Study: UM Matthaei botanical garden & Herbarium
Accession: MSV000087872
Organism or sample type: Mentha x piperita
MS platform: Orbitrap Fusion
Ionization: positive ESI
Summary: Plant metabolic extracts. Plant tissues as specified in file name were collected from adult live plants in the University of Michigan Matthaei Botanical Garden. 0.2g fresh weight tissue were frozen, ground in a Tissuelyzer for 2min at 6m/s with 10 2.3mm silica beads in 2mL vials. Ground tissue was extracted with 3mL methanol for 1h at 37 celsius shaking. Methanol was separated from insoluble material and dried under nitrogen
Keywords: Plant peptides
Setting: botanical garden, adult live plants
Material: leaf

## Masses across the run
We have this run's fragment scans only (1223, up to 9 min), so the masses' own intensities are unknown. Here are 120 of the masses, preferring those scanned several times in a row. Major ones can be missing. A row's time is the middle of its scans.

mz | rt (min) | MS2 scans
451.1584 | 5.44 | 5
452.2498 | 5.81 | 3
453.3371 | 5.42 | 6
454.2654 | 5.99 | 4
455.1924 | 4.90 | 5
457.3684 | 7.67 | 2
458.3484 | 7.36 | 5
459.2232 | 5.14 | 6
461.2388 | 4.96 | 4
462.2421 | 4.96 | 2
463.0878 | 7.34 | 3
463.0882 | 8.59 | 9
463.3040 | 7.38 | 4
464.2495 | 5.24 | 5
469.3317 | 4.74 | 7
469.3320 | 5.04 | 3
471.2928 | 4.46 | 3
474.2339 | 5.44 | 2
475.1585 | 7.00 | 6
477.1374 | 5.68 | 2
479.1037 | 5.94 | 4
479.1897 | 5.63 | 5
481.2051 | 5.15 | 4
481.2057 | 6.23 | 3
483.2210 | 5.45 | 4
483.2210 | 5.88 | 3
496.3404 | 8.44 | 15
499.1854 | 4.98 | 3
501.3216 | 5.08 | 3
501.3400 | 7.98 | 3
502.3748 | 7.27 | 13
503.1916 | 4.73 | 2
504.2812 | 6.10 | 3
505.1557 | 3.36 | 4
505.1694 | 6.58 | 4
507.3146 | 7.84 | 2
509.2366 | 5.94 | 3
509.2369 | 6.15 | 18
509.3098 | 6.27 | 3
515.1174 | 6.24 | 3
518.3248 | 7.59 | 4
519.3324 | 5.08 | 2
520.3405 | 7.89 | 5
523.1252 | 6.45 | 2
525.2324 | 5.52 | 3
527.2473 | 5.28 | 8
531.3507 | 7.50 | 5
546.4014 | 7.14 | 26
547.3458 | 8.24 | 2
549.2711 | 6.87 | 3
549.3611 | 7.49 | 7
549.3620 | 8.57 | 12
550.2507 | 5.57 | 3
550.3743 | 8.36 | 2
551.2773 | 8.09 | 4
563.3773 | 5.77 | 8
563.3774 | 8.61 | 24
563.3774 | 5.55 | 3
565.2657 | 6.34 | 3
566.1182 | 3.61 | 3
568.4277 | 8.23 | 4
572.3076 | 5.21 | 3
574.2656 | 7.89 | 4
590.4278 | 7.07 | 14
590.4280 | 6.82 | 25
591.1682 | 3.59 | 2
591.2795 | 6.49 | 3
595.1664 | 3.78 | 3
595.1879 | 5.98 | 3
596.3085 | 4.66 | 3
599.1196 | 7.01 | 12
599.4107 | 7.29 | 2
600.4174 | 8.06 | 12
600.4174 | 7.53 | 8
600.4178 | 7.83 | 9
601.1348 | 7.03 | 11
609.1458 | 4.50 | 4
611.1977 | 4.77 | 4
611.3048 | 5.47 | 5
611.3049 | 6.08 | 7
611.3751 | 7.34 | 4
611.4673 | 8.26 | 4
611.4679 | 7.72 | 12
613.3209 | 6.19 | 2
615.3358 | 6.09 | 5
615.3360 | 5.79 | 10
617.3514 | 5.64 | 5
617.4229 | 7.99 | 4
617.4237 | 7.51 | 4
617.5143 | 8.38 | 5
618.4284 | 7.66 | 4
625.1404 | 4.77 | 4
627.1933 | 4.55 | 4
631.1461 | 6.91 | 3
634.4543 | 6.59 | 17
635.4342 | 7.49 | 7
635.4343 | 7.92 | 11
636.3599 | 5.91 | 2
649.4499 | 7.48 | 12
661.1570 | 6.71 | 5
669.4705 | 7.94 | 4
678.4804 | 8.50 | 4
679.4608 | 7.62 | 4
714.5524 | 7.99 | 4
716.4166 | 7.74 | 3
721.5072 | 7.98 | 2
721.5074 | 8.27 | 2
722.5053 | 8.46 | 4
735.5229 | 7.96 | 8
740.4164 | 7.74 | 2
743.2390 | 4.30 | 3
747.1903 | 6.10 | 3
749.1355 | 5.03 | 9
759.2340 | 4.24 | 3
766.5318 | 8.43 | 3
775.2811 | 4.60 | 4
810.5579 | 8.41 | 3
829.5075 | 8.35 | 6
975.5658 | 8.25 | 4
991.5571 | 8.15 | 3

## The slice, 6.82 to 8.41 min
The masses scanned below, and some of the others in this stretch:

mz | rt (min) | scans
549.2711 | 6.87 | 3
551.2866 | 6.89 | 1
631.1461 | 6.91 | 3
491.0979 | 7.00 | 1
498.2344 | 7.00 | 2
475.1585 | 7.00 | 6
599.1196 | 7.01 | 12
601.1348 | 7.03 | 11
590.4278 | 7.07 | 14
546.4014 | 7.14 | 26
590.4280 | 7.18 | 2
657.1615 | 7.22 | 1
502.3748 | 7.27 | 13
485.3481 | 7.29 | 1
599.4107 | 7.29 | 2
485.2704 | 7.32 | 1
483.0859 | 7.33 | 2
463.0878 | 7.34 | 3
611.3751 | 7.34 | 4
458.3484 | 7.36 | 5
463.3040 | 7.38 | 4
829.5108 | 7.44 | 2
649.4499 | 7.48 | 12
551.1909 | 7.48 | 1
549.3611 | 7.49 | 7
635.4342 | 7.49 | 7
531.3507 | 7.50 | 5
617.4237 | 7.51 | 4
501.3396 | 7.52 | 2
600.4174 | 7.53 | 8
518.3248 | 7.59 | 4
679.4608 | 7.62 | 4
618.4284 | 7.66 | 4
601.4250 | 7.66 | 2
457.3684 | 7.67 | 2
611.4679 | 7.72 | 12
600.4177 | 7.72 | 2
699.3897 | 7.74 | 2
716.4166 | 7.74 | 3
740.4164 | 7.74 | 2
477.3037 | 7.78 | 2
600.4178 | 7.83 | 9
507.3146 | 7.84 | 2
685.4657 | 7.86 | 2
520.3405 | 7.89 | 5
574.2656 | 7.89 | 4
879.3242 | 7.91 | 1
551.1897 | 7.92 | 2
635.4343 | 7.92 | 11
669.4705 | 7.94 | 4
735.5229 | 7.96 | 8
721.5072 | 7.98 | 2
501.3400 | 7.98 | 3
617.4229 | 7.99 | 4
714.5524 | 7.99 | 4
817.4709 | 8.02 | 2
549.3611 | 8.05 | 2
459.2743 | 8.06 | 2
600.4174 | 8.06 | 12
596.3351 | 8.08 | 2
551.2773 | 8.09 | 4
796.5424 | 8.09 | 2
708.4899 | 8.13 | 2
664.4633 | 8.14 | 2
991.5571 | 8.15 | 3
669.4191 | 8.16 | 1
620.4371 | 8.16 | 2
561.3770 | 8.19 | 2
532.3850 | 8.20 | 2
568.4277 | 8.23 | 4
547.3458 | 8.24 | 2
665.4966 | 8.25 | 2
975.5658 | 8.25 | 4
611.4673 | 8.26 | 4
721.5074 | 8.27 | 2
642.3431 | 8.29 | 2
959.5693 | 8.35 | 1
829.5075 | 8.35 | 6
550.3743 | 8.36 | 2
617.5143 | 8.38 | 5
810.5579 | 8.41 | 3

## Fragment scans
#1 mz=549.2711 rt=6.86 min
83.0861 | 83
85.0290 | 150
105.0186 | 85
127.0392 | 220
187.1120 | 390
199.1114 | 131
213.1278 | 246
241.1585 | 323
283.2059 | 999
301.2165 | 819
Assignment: Ion C29H41O10+, likely [M+H]+ of C29H40O10; structure open. (p = 0.94). Class: Prenol lipids.
Peak formulas, by exact mass: m/z 83.0861 C6H11+; m/z 85.0290 C4H5O2+; m/z 105.0186 C3H5O4+; m/z 127.0392 C6H7O3+; m/z 187.1120 C13H15O+; m/z 199.1114 C14H15O+; m/z 213.1278 C15H17O+; m/z 241.1585 C17H21O+; m/z 283.2059 C20H27O+; m/z 301.2165 C20H29O2+

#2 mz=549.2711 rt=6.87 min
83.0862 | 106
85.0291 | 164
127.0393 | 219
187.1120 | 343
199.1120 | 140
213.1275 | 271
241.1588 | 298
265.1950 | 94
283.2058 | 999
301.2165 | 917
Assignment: Ion C29H41O10+, likely [M+H]+ of C29H40O10; structure open. (p = 0.94).
Peak formulas, by exact mass: m/z 83.0862 C6H11+; m/z 85.0291 C4H5O2+; m/z 127.0393 C6H7O3+; m/z 187.1120 C13H15O+; m/z 199.1120 C14H15O+; m/z 213.1275 C15H17O+; m/z 241.1588 C17H21O+; m/z 265.1950 C20H25+; m/z 283.2058 C20H27O+; m/z 301.2165 C20H29O2+

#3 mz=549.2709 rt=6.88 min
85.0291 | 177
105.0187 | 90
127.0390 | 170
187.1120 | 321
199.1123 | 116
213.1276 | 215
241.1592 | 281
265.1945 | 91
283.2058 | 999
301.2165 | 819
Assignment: Ion C29H41O10+, likely [M+H]+ of C29H40O10; structure open. (p = 0.94). Class: Prenol lipids.
Peak formulas, by exact mass: m/z 85.0291 C4H5O2+; m/z 105.0187 C3H5O4+; m/z 127.0390 C6H7O3+; m/z 187.1120 C13H15O+; m/z 199.1123 C14H15O+; m/z 213.1276 C15H17O+; m/z 241.1592 C17H21O+; m/z 265.1945 C20H25+; m/z 283.2058 C20H27O+; m/z 301.2165 C20H29O2+

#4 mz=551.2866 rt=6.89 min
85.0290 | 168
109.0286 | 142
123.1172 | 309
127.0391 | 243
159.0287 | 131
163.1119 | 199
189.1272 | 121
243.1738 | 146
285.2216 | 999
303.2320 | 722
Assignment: Ion C29H43O10+, likely [M+H]+ of C29H42O10; structure open. (p = 0.91).
Peak formulas, by exact mass: m/z 85.0290 C4H5O2+; m/z 109.0286 C6H5O2+; m/z 123.1172 C9H15+; m/z 127.0391 C6H7O3+; m/z 159.0287 C6H7O5+; m/z 163.1119 C11H15O+; m/z 189.1272 C13H17O+; m/z 243.1738 C17H23O+; m/z 285.2216 C20H29O+; m/z 303.2320 C20H31O2+

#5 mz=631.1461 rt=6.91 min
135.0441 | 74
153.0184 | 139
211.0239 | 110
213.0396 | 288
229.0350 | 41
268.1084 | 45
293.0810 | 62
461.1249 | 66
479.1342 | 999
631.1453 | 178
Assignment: Best ion formula, uncertain: C33H27O13+. (p = 0.51).
Peak formulas, by exact mass: m/z 135.0441 C8H7O2+; m/z 153.0184 C7H5O4+; m/z 211.0239 C9H7O6+; m/z 213.0396 C9H9O6+; m/z 229.0350 C9H9O7+; m/z 293.0810 C18H13O4+; m/z 461.1249 C26H21O8+; m/z 479.1342 C26H23O9+; m/z 631.1453 C33H27O13+ (precursor)

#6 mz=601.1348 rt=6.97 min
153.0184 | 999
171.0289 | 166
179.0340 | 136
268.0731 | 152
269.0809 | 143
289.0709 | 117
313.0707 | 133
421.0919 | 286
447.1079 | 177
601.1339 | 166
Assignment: Ion C32H25O12+, likely [M+H]+ of C32H24O12; structure open. (p = 0.92).
Peak formulas, by exact mass: m/z 153.0184 C7H5O4+; m/z 171.0289 C7H7O5+; m/z 179.0340 C9H7O4+; m/z 268.0731 C16H12O4+•; m/z 269.0809 C16H13O4+; m/z 289.0709 C15H13O6+; m/z 313.0707 C17H13O6+; m/z 421.0919 C23H17O8+; m/z 447.1079 C25H19O8+; m/z 601.1339 C32H25O12+ (precursor)

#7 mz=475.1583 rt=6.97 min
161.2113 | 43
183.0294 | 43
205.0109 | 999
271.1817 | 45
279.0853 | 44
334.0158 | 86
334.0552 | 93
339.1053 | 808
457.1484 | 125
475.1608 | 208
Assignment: Precursor loses H2O to 457.1484. Candidate ion formulas, none certain: C23H24N4NaO6+, score 0.11. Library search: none.

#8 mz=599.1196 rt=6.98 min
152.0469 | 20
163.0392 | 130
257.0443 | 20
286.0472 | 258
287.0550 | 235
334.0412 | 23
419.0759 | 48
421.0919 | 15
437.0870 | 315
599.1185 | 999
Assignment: Best ion formula, uncertain: C32H23O12+. (p = 0.79).
Peak formulas, by exact mass: m/z 163.0392 C9H7O3+; m/z 257.0443 C14H9O5+; m/z 286.0472 C15H10O6+•; m/z 287.0550 C15H11O6+; m/z 419.0759 C23H15O8+; m/z 421.0919 C23H17O8+; m/z 437.0870 C23H17O9+; m/z 599.1185 C32H23O12+ (precursor)

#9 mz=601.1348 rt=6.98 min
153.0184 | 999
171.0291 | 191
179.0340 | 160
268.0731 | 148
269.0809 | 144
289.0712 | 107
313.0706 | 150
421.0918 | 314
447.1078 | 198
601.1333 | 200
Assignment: Ion C32H25O12+, likely [M+H]+ of C32H24O12; structure open. (p = 0.92).
Peak formulas, by exact mass: m/z 153.0184 C7H5O4+; m/z 171.0291 C7H7O5+; m/z 179.0340 C9H7O4+; m/z 268.0731 C16H12O4+•; m/z 269.0809 C16H13O4+; m/z 289.0712 C15H13O6+; m/z 313.0706 C17H13O6+; m/z 421.0918 C23H17O8+; m/z 447.1078 C25H19O8+; m/z 601.1333 C32H25O12+ (precursor)

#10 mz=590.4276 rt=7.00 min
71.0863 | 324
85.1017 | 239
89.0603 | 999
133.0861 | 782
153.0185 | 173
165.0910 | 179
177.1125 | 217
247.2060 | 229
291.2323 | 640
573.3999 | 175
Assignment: Tentatively CCCCCCCCCc1ccc(OCCOCCOCCOCCOCCOCCOCCOCCO)cc1 or a related isomer (C31H56O9, [M+NH4]+). (p = 0.52).
Possible structures for C31H56O9 [M+NH4]+ (probability): CCCCCCCCCc1ccc(OCCOCCOCCOCCOCCOCCOCCOCCO)cc1 0.30; CCCCCCC(C)(C)c1ccc(OCCOCCOCCOCCOCCOCCOCCOCCO)cc1 0.20; not listed 0.50
Peak formulas, by exact mass: m/z 71.0863 C5H11+; m/z 85.1017 C6H13+; m/z 153.0185 C7H5O4+; m/z 165.0910 C10H13O2+; m/z 247.2060 C17H27O+; m/z 291.2323 C19H31O2+; m/z 573.3999 C31H57O9+ (loss of NH3)

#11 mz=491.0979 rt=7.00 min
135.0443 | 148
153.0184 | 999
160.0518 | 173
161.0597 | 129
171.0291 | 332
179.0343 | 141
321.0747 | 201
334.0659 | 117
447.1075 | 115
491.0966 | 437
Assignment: Best ion formula, uncertain: C26H19O10+. (p = 0.79).
Peak formulas, by exact mass: m/z 135.0443 C8H7O2+; m/z 153.0184 C7H5O4+; m/z 160.0518 C10H8O2+•; m/z 161.0597 C10H9O2+; m/z 171.0291 C7H7O5+; m/z 179.0343 C9H7O4+; m/z 321.0747 C19H13O5+; m/z 447.1075 C25H19O8+ (loss of CO2); m/z 491.0966 C26H19O10+ (precursor)

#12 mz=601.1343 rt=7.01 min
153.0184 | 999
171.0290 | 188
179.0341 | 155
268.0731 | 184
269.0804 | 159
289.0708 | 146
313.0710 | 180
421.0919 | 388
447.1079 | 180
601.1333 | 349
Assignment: Ion C32H25O12+, likely [M+H]+ of C32H24O12; structure open. (p = 0.92).
Peak formulas, by exact mass: m/z 153.0184 C7H5O4+; m/z 171.0290 C7H7O5+; m/z 179.0341 C9H7O4+; m/z 268.0731 C16H12O4+•; m/z 269.0804 C16H13O4+; m/z 289.0708 C15H13O6+; m/z 313.0710 C17H13O6+; m/z 421.0919 C23H17O8+; m/z 447.1079 C25H19O8+; m/z 601.1333 C32H25O12+ (precursor)

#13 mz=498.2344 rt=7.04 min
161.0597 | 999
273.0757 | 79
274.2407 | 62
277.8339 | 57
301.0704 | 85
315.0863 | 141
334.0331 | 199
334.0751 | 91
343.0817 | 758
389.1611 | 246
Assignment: No formula scored well. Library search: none.

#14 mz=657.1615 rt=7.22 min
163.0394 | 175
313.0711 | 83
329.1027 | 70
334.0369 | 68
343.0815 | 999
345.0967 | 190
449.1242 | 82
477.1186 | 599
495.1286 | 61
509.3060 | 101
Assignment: Candidate ion formulas, none certain: C23H33N2O20+, score 0.20. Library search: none.

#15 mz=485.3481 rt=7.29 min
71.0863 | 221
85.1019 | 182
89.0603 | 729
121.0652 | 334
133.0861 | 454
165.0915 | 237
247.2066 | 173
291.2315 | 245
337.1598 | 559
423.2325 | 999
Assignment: Best ion formula, uncertain: C27H49O7+. A better scan would help confirm this. (p = 0.82).
Peak formulas, by exact mass: m/z 71.0863 C5H11+; m/z 85.1019 C6H13+; m/z 121.0652 C8H9O+; m/z 165.0915 C10H13O2+; m/z 247.2066 C17H27O+; m/z 291.2315 C19H31O2+

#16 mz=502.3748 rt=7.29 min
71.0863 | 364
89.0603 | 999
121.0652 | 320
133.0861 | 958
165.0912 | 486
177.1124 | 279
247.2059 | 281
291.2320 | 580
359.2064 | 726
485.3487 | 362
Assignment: Ion C27H52NO7+, likely [M+NH4]+ of C27H48O7; structure open. (p = 0.99).
Possible structures for C27H48O7 [M+NH4]+ (probability): CCCCCCC(C)(C)c1ccc(OCCOCCOCCOCCOCCOCCO)cc1 0.21; CCCCCCCCCc1ccc(OCCOCCOCCOCCOCCOCCO)cc1 0.14; not listed 0.65
Peak formulas, by exact mass: m/z 71.0863 C5H11+; m/z 121.0652 C8H9O+; m/z 165.0912 C10H13O2+; m/z 247.2059 C17H27O+; m/z 359.2064 C18H31O7+; m/z 485.3487 C27H49O7+ (loss of NH3)

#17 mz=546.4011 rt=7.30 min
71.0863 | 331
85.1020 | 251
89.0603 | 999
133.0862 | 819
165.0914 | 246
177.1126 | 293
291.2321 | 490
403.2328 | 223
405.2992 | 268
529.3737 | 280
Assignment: Tentatively CCCCCCCCCc1ccc(OCCOCCOCCOCCOCCOCCOCCO)cc1 or a related isomer (C29H52O8, [M+NH4]+). (p = 0.52). Class: Benzene and substituted derivatives.
Possible structures for C29H52O8 [M+NH4]+ (probability): CCCCCCCCCc1ccc(OCCOCCOCCOCCOCCOCCOCCO)cc1 0.22; CCCCCCC(C)(C)c1ccc(OCCOCCOCCOCCOCCOCCOCCO)cc1 0.18; not listed 0.60
Peak formulas, by exact mass: m/z 71.0863 C5H11+; m/z 85.1020 C6H13+; m/z 165.0914 C10H13O2+; m/z 291.2321 C19H31O2+; m/z 403.2328 C20H35O8+; m/z 529.3737 C29H53O8+ (loss of NH3)

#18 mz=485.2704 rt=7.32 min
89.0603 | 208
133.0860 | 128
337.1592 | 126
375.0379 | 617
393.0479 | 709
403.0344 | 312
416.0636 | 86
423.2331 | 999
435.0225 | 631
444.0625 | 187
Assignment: Low-mass fragments fit 89.0603 C4H9O2+. Commonly read as 89.0603 (polyethylene glycol unit), though other structures fit. No formula scored well. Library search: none.

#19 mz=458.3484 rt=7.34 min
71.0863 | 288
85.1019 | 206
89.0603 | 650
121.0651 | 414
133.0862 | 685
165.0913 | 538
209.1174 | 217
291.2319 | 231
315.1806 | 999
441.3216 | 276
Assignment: Ion C25H48NO6+, likely [M+NH4]+ of C25H44O6; structure open. (p = 0.99). Class: Benzene and substituted derivatives.
Possible structures for C25H44O6 [M+NH4]+ (probability): CCCCCCC(C)(C)c1ccc(OCCOCCOCCOCCOCCO)cc1 0.28; CCCCCCCCCc1ccc(OCCOCCOCCOCCOCCO)cc1 0.14; not listed 0.58
Peak formulas, by exact mass: m/z 71.0863 C5H11+; m/z 85.1019 C6H13+; m/z 121.0651 C8H9O+; m/z 165.0913 C10H13O2+; m/z 209.1174 C12H17O3+; m/z 315.1806 C16H27O6+; m/z 441.3216 C25H45O6+ (loss of NH3)

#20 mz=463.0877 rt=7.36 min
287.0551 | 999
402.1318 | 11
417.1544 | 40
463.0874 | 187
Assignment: Best ion formula, uncertain: C21H19O12+. (p = 0.52).
Possible structures (probability): Scutellarein-7-glucuronide, O=C(O)C1OC(Oc2cc3oc(-c4ccc(O)cc4)cc(=O)c3c(O)c2O)C(O)C(O)C1O as [M+H]+ 0.16; O=C(O)C1OC(Oc2cc3c(O)cc(O)cc3[o+]c2-c2ccc(O)c(O)c2)C(O)C(O)C1O as [M]+ 0.07; O=C(O)C1OC(Oc2c(-c3ccc(O)c(O)c3)oc3cccc(O)c3c2=O)C(O)C(O)C1O as [M+H]+ 0.05; O=C(O)C1OC(Oc2cc(O)c3c(=O)cc(-c4cccc(O)c4O)oc3c2)C(O)C(O)C1O as [M+H]+ 0.05; not listed 0.67
Peak formulas, by exact mass: m/z 287.0551 C15H11O6+; m/z 463.0874 C21H19O12+ (precursor)

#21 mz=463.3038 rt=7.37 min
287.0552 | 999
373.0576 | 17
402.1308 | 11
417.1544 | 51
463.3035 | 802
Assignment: Comes out with scan 19, and together they fit one molecule, C25H44O6, as [M+NH4]+ there and [M+Na]+ here. That would make the ion C25H44NaO6+.

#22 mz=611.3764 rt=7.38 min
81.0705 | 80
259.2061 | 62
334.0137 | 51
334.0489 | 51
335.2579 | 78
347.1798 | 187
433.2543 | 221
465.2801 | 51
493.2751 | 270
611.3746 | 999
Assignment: Low-mass fragments fit 81.0705 C6H9+. No formula scored well. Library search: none.

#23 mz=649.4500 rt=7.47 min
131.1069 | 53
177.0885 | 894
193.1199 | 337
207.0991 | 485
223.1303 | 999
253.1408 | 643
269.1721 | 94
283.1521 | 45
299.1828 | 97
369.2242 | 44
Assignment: Low-mass fragments fit 131.1069 C7H15O2+. Candidate ion formulas, none certain: C32H66NaO11+, score 0.20. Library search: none.

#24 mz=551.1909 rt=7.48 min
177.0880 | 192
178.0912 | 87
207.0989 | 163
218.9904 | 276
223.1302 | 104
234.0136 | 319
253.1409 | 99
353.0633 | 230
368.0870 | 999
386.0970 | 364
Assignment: Ion C28H32NaO10+, likely [M+Na]+ of C28H32O10; structure open. (p = 0.82).
Peak formulas, by exact mass: m/z 177.0880 C9H14NaO2+; m/z 207.0989 C10H16NaO3+; m/z 223.1302 C11H20NaO3+; m/z 234.0136 C9H7NaO6+•; m/z 253.1409 C12H22NaO4+; m/z 353.0633 C17H14NaO7+; m/z 368.0870 C18H17NaO7+•; m/z 386.0970 C18H19NaO8+•

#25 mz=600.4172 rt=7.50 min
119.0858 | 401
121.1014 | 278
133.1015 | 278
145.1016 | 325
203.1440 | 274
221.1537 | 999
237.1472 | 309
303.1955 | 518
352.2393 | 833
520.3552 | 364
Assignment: Low-mass fragments fit 145.1016 C11H13+, 133.1015 C10H13+, 121.1014 C9H13+, 119.0858 C9H11+. No formula scored well. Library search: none.

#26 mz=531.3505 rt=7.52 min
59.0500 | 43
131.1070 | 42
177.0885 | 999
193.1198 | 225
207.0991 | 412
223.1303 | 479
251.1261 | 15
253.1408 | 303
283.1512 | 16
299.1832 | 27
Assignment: Candidate ion formulas, none certain: C26H52NaO9+, score 0.30. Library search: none.

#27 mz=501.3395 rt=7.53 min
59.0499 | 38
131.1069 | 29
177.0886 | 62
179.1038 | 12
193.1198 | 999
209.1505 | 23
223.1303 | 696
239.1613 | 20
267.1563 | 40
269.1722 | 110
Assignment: Candidate ion formulas, none certain: C25H50NaO8+, score 0.25. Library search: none.

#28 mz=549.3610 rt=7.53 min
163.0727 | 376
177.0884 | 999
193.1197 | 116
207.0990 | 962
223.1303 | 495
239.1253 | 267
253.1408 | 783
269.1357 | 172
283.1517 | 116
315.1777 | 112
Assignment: Candidate ion formulas, none certain: C26H54NaO10+, score 0.15. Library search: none.

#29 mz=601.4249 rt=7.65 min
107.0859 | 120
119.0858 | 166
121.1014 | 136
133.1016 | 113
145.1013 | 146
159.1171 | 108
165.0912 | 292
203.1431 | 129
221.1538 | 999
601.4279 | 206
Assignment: Composition C40H57O4+; not identified further. (p = 1.00). Class: Prenol lipids.
Peak formulas, by exact mass: m/z 107.0859 C8H11+; m/z 119.0858 C9H11+; m/z 121.1014 C9H13+; m/z 133.1016 C10H13+; m/z 145.1013 C11H13+; m/z 159.1171 C12H15+; m/z 165.0912 C10H13O2+; m/z 203.1431 C14H19O+; m/z 221.1538 C14H21O2+; m/z 601.4279 C40H57O4+ (precursor)

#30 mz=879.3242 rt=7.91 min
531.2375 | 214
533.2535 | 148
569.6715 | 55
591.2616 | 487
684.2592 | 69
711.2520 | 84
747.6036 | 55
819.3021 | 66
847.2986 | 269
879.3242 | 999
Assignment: Precursor loses CH4O to 847.2986, C2H4O2 to 819.3021. No formula scored well. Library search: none.

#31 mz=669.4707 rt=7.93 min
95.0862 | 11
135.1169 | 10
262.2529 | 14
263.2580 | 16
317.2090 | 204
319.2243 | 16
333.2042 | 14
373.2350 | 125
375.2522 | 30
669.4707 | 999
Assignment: Low-mass fragments fit 135.1169 C10H15+, 95.0862 C7H11+. No formula scored well. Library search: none.

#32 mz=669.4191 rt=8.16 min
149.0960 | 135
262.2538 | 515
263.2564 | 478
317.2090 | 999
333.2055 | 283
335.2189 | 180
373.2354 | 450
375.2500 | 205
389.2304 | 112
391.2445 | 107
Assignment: Ion C34H62NaO11+, likely [M+Na]+ of C34H62O11; structure open. Another ion of the same compound would help confirm this. (p = 0.92).
Peak formulas, by exact mass: m/z 149.0960 C10H13O+; m/z 317.2090 C18H30NaO3+; m/z 335.2189 C18H32NaO4+; m/z 373.2354 C21H34NaO4+; m/z 375.2500 C21H36NaO4+; m/z 389.2304 C21H34NaO5+; m/z 391.2445 C21H36NaO5+

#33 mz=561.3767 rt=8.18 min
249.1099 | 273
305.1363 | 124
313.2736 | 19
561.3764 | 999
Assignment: Best ion formula, uncertain: C31H54NaO7+. (p = 0.69).
Peak formulas, by exact mass: m/z 249.1099 C12H18NaO4+; m/z 305.1363 C15H22NaO5+; m/z 313.2736 C19H37O3+; m/z 561.3764 C31H54NaO7+ (precursor)

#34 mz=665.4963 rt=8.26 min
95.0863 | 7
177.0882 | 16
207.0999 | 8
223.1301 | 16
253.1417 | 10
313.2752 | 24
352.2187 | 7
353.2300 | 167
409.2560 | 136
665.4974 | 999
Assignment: Best ion formula, uncertain: C37H70NaO8+. (p = 0.77).
Peak formulas, by exact mass: m/z 177.0882 C9H14NaO2+; m/z 207.0999 C10H16NaO3+; m/z 223.1301 C11H20NaO3+; m/z 253.1417 C12H22NaO4+; m/z 313.2752 C19H37O3+; m/z 353.2300 C18H34NaO5+; m/z 409.2560 C21H38NaO6+; m/z 665.4974 C37H70NaO8+ (precursor)

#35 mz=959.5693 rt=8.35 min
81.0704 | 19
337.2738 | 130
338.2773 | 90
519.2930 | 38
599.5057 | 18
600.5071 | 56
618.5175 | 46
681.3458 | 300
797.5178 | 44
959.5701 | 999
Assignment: Precursor loses C6H10O5 to 797.5178. Low-mass fragments fit 81.0704 C6H9+. No formula scored well. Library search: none.

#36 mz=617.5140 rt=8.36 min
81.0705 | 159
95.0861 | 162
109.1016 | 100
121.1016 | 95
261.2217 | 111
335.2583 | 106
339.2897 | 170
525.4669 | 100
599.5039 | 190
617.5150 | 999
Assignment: Best ion formula, uncertain: C39H69O5+.
Peak formulas, by exact mass: m/z 81.0705 C6H9+; m/z 95.0861 C7H11+; m/z 109.1016 C8H13+; m/z 121.1016 C9H13+; m/z 261.2217 C18H29O+; m/z 335.2583 C21H35O3+; m/z 339.2897 C21H39O3+; m/z 525.4669 C36H61O2+ (loss of C3H8O3); m/z 599.5039 C39H67O4+ (loss of H2O); m/z 617.5150 C39H69O5+ (precursor)

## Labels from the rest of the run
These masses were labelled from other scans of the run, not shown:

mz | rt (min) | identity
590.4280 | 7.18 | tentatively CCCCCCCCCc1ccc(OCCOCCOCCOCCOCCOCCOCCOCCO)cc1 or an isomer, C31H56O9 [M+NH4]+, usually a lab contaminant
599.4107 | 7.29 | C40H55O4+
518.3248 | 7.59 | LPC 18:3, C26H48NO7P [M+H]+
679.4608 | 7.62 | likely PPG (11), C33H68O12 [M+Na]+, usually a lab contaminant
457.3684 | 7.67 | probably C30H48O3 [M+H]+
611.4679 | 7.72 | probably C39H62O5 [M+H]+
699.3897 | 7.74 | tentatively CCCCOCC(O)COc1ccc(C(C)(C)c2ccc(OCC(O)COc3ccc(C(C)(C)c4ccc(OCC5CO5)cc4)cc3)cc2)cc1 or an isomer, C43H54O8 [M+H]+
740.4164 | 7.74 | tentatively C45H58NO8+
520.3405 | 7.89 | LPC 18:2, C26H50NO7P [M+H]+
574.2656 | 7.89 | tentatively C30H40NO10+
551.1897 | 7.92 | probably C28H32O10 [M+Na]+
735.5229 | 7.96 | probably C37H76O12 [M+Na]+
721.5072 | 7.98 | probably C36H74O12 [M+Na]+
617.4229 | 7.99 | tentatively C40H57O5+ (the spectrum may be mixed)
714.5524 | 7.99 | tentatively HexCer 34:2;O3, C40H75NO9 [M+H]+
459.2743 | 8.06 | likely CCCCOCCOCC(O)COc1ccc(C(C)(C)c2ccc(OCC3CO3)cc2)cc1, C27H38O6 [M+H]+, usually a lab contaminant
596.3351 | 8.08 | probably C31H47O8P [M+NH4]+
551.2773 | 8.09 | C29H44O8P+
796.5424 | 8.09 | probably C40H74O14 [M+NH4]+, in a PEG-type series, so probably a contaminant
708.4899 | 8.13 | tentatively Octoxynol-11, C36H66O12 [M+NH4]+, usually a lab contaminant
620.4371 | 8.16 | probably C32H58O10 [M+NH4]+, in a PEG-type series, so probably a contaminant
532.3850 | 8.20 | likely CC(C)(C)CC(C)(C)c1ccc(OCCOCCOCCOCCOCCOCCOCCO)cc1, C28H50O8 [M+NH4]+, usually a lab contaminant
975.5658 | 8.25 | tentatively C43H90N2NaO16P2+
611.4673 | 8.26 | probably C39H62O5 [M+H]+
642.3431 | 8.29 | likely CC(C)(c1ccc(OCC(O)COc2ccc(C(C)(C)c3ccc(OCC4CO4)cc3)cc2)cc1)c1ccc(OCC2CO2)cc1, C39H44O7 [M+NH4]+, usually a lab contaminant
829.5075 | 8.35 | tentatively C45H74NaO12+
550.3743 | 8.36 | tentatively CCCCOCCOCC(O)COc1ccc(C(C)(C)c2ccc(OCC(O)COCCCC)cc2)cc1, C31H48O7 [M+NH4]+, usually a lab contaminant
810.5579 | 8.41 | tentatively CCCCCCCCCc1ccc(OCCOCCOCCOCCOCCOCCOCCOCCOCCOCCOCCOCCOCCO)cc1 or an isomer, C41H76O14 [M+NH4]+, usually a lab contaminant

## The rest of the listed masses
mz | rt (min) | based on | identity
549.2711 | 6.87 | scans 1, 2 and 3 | probably C29H40O10 [M+H]+
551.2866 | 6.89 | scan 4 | probably C29H42O10 [M+H]+
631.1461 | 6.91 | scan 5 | tentatively C33H27O13+
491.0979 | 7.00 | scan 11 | tentatively C26H19O10+
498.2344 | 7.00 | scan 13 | no label
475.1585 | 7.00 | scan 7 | no label
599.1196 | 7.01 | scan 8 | tentatively C32H23O12+
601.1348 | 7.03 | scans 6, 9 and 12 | probably C32H24O12 [M+H]+
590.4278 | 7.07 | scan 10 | tentatively CCCCCCCCCc1ccc(OCCOCCOCCOCCOCCOCCOCCOCCO)cc1 or an isomer, C31H56O9 [M+NH4]+, usually a lab contaminant
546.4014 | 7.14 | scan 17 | tentatively CCCCCCCCCc1ccc(OCCOCCOCCOCCOCCOCCOCCO)cc1 or an isomer, C29H52O8 [M+NH4]+, usually a lab contaminant
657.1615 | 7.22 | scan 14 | no label
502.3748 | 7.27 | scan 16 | probably C27H48O7 [M+NH4]+
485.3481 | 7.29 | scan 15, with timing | probably [M+H]+ of the molecule that gives 502.3748 (C27H48O7)
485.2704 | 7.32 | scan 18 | no label
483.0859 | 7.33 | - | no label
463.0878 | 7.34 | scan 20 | tentatively C21H19O12+
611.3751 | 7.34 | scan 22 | no label
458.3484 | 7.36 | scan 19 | probably C25H44O6 [M+NH4]+
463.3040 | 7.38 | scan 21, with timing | probably [M+Na]+ of the molecule that gives 458.3484 (C25H44O6)
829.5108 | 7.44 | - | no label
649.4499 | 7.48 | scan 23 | no label
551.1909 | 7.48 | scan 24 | probably C28H32O10 [M+Na]+
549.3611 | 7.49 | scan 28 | no label
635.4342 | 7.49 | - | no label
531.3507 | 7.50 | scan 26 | no label
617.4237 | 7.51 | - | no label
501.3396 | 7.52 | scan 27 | no label
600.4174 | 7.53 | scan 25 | no label
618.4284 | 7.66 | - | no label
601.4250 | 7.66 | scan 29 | C40H57O4+
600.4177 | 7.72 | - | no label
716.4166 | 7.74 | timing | probably [M+NH4]+ of the molecule that gives 699.3897 (C43H54O8)
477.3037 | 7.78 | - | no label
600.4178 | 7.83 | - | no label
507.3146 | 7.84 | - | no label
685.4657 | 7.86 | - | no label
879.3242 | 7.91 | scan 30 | no label
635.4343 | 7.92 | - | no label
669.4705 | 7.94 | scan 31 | no label
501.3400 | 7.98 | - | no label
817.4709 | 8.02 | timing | probably [M+K]+ of the molecule that gives 796.5424 (C40H74O14), in a PEG-type series, so probably a contaminant
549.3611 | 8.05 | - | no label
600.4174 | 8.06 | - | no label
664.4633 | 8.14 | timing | probably [M+NH4]+ of the molecule that gives 669.4191 (C34H62O11)
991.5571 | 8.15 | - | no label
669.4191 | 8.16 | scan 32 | probably C34H62O11 [M+Na]+
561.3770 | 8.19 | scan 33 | tentatively C31H54NaO7+
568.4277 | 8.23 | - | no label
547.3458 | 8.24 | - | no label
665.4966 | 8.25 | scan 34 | tentatively C37H70NaO8+
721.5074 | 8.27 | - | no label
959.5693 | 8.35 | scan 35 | no label
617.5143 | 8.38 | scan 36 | tentatively C39H69O5+

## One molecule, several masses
- At 7.27 min, 2 masses probably come from one molecule, C27H48O7: 502.3748 [M+NH4]+ and 485.3481 [M+H]+.
- At 7.36 min, 2 masses probably come from one molecule, C25H44O6: 458.3484 [M+NH4]+ and 463.3040 [M+Na]+.
- At 7.74 min, 2 masses probably come from one molecule, tentatively CCCCOCC(O)COc1ccc(C(C)(C)c2ccc(OCC(O)COc3ccc(C(C)(C)c4ccc(OCC5CO5)cc4)cc3)cc2)cc1 or an isomer (C43H54O8): 699.3897 [M+H]+ and 716.4166 [M+NH4]+.
- At 8.09 min, 2 masses probably come from one molecule, C40H74O14, in a PEG-type series, so probably a contaminant: 796.5424 [M+NH4]+ and 817.4709 [M+K]+.
- At 8.16 min, 2 masses probably come from one molecule, C34H62O11: 669.4191 [M+Na]+ and 664.4633 [M+NH4]+.